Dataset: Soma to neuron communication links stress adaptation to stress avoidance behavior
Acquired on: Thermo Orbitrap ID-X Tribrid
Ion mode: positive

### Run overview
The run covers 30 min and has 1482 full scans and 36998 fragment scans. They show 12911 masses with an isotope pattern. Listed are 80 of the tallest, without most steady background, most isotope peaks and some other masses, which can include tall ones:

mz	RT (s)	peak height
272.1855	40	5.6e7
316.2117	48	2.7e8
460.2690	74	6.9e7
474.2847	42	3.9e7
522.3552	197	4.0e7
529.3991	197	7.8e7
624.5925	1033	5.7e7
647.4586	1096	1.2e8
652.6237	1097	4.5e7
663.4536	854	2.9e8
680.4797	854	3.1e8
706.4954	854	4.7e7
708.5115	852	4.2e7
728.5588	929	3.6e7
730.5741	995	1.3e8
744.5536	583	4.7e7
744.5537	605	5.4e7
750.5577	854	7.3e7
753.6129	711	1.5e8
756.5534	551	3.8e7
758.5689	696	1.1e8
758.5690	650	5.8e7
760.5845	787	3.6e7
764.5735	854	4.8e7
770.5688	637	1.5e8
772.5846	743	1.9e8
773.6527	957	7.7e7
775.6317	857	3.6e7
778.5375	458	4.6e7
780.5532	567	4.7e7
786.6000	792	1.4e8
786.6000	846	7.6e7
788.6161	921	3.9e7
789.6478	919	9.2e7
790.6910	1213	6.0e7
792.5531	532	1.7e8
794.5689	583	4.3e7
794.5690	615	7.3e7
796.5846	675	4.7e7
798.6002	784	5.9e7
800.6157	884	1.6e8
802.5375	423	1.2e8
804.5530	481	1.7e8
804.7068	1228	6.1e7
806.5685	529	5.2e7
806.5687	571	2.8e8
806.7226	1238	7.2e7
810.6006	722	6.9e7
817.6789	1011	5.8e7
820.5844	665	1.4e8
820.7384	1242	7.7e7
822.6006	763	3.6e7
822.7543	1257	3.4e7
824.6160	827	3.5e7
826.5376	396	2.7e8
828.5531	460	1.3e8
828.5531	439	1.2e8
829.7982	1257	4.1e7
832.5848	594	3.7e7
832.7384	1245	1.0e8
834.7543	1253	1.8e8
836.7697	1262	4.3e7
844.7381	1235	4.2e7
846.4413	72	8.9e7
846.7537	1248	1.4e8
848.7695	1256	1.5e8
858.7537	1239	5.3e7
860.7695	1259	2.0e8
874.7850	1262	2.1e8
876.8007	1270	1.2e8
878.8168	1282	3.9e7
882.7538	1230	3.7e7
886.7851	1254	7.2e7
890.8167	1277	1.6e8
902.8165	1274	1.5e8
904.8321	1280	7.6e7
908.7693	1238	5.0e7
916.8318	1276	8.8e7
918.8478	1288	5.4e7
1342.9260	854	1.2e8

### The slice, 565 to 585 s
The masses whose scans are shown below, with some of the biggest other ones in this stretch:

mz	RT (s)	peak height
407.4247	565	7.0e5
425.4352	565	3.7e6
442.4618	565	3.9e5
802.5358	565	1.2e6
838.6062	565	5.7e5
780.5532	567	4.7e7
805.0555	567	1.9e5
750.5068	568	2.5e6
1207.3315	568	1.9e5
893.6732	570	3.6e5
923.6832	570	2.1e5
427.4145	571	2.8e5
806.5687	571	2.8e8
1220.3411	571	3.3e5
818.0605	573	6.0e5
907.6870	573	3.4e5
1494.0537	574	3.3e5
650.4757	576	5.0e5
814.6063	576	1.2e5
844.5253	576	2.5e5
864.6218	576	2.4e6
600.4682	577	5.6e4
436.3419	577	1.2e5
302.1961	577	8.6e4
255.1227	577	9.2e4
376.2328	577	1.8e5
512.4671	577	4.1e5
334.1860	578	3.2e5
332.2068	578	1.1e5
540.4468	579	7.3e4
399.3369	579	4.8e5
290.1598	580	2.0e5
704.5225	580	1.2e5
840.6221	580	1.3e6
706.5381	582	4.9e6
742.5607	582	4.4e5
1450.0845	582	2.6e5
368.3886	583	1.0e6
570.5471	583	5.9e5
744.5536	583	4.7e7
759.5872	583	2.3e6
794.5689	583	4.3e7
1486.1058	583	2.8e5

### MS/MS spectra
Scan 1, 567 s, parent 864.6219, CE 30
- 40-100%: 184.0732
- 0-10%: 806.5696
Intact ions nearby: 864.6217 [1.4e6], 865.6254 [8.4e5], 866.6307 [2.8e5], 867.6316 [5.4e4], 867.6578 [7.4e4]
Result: Best ion formula, uncertain: C48H87N3O8P+. This ion alone may not settle the call.
Peak assignments: m/z 184.0732 C5H15NO4P+ | m/z 806.5696 C46H81NO8P+ loss of C2H6N2

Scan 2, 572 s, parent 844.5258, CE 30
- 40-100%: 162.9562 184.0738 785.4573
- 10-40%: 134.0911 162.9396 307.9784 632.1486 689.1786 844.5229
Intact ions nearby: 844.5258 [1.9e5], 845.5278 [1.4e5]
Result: Tentatively the lipid PC 38:6 (C46H80NO8P, [M+K]+). This ion alone may not settle the call.
Peak assignments: m/z 162.9562 C2H5KO4P+ | m/z 844.5229 C46H80KNO8P+ precursor

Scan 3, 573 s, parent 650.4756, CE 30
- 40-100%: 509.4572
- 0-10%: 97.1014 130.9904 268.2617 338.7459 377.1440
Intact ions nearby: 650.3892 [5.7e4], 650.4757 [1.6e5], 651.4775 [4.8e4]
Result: PE 29:0, C34H68NO8P, [M+H]+; phosphatidylethanolamine by its class-specific fragments. Sum composition; the individual chains are not resolved.
Peak assignments: m/z 97.1014 C7H13+

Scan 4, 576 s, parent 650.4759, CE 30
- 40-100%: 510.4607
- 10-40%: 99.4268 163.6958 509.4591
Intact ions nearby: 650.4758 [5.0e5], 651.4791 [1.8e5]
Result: The ion is C34H69NO8P+. This scan alone may not settle the call.

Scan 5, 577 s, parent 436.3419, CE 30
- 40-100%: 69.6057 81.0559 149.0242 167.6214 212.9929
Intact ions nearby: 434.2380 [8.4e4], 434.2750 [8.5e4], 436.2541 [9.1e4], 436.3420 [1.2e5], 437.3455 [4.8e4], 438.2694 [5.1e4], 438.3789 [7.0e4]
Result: The ion is C26H46NO4+. This scan alone may not settle the call. Some main peaks are unassigned, so the spectrum may be mixed.

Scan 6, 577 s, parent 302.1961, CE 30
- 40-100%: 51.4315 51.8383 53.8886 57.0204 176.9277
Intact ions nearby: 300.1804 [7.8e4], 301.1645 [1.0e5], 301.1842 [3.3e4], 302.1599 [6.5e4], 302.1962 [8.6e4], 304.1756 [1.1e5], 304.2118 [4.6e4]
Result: Best ion formula, uncertain: C15H28NO5+. This scan alone may not settle the call. Some main peaks are unassigned, so the spectrum may be mixed.

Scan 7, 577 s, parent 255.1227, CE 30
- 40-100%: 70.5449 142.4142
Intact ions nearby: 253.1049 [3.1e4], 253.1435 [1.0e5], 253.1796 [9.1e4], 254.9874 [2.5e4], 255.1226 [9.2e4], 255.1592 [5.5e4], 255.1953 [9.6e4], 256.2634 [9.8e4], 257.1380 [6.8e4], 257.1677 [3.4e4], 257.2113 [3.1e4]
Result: Best ion formula, uncertain: C13H19O5+. This ion alone may not settle the call. Some main peaks are unassigned, so the spectrum may be mixed. The spectrum may be mixed.

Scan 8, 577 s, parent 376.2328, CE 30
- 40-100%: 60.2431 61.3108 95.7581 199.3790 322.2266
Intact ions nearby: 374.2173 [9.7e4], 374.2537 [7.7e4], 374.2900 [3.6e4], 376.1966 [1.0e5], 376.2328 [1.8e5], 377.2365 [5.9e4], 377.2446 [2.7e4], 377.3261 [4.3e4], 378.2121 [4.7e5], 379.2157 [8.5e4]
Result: Best ion formula, uncertain: C18H34NO7+. This scan alone may not settle the call. Some main peaks are unassigned, so the spectrum may be mixed.

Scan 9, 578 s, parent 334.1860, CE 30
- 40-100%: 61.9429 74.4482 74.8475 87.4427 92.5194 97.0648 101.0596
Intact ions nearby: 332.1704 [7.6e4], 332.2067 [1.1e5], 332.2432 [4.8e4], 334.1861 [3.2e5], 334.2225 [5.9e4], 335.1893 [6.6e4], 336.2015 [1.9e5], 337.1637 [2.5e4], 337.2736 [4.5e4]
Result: Best ion formula, uncertain: C15H28NO7+. This scan alone may not settle the call. Some main peaks are unassigned, so the spectrum may be mixed.

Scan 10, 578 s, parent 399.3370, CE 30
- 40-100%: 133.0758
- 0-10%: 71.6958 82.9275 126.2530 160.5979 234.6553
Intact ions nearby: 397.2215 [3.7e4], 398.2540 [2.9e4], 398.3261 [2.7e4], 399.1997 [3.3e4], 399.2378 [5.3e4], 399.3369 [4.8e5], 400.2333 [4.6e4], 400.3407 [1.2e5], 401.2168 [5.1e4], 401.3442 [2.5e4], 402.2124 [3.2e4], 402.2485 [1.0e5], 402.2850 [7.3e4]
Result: Best ion formula, uncertain: C26H43N2O+. This scan alone may not settle the call.
Peak assignments: m/z 133.0758 C8H9N2+

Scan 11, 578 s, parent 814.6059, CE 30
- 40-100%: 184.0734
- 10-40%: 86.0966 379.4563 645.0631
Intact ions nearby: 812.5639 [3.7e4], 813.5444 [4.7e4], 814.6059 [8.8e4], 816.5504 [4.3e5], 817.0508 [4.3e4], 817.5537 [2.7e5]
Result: Best ion formula, uncertain: C44H85N3O8P+. This ion alone may not settle the call.
Peak assignments: m/z 86.0966 C5H12N+ | m/z 184.0734 C5H15NO4P+

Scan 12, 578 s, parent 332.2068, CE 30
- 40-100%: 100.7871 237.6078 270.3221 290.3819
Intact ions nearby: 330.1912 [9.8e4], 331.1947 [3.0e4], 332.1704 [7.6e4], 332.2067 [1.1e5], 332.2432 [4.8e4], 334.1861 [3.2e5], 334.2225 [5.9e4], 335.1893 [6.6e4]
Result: The ion is C16H30NO6+. This scan alone may not settle the call. Some main peaks are unassigned, so the spectrum may be mixed. The spectrum may be mixed.

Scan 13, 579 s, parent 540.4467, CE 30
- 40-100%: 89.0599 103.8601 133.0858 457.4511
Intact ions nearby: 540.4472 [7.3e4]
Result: Likely formula C28H58O8 ([M+NH4]+, ion C28H62NO8+).
Structure candidates for C28H58O8 [M+NH4]+, most likely first: CCCCCCCCCCCCCCOCCOCCOCCOCCOCCOCCOCCO, p=0.26 | CCCCCCCCOCC(O)COCCOCCOCCOCC(O)COCCCCCCCC, p=0.03 | CCCCCCCCOCCOCCOCCOCCOCCOCCOCCOCCCCCC, p=0.03 | CCCCCCCOCCOCCOCCOCCOCCOCCOCCOCCCCCCC, p=0.03 | none of these, p=0.65

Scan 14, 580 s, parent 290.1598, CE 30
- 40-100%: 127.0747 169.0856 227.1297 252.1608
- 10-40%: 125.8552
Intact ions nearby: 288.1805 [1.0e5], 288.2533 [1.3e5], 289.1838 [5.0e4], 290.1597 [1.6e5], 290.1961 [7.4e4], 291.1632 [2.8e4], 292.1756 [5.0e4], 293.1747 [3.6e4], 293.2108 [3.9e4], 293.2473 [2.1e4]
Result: The ion is C13H24NO6+. This scan alone may not settle the call.
Peak assignments: m/z 127.0747 C7H11O2+ | m/z 169.0856 C9H13O3+

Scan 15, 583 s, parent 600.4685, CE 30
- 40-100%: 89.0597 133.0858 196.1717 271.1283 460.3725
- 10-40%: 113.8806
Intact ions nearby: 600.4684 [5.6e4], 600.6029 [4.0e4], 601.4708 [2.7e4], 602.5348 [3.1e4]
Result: Tentatively Polidocanol, CCCCCCCCCCCCOCCOCCOCCOCCOCCOCCOCCOCCOCCO or a related isomer (C30H62O10, [M+NH4]+).

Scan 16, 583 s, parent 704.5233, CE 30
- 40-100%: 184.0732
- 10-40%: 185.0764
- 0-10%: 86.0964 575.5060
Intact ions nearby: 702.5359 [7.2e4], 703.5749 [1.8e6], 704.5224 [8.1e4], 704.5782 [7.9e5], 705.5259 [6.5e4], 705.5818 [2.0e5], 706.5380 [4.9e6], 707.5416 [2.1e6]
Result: Likely formula C38H74NO8P ([M+H]+, ion C38H75NO8P+).
Peak assignments: m/z 184.0732 C5H15NO4P+

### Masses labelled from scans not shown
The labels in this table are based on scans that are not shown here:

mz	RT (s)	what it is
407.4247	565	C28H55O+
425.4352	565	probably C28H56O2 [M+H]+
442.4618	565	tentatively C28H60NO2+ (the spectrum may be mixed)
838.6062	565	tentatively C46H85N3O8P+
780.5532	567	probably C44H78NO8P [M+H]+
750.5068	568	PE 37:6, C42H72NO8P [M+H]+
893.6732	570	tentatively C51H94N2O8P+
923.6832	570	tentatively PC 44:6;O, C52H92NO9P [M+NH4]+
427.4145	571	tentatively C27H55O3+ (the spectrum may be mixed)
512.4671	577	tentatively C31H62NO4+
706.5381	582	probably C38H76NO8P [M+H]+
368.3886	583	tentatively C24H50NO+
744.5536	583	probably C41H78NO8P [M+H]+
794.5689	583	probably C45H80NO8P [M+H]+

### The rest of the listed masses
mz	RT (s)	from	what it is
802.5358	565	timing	probably [M+Na]+ of the molecule that gives 780.5532 (C44H78NO8P)
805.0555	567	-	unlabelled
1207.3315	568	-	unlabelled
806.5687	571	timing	probably [M+H]+ of the molecule that gives 844.5253 (tentatively PC 38:6)
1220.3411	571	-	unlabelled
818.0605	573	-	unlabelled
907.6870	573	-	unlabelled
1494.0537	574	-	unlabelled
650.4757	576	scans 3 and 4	PE 29:0, C34H68NO8P [M+H]+
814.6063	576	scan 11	tentatively C44H85N3O8P+
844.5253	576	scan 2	tentatively PC 38:6, C46H80NO8P [M+K]+
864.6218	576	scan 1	tentatively C48H87N3O8P+
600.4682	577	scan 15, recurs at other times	tentatively Polidocanol or an isomer, C30H62O10 [M+NH4]+, usually a lab contaminant (perhaps background, or a peak's tail)
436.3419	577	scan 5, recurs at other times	probably C26H46NO4+ (the spectrum may be mixed) (perhaps background, or a peak's tail)
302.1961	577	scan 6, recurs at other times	tentatively C15H28NO5+ (the spectrum may be mixed) (perhaps background, or a peak's tail)
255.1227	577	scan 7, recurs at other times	tentatively C13H19O5+ (the spectrum may be mixed) (perhaps background, or a peak's tail)
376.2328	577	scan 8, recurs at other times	tentatively C18H34NO7+ (the spectrum may be mixed) (perhaps background, or a peak's tail)
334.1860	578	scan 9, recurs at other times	tentatively C15H28NO7+ (the spectrum may be mixed) (perhaps background, or a peak's tail)
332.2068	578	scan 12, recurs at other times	probably C16H30NO6+ (the spectrum may be mixed) (perhaps background, or a peak's tail)
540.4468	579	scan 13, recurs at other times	probably C28H58O8 [M+NH4]+ (perhaps background, or a peak's tail)
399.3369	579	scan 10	tentatively C26H43N2O+
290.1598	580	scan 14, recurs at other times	probably C13H24NO6+ (perhaps background, or a peak's tail)
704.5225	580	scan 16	probably C38H74NO8P [M+H]+
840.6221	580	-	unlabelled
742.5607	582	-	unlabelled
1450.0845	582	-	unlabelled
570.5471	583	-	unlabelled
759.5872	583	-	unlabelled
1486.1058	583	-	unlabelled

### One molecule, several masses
- At 567 s, 2 masses probably come from one molecule, C44H78NO8P: 780.5532 [M+H]+ and 802.5358 [M+Na]+.
- At 576 s, 2 masses probably come from one molecule, tentatively PC 38:6 (C46H80NO8P): 844.5253 [M+K]+ and 806.5687 [M+H]+.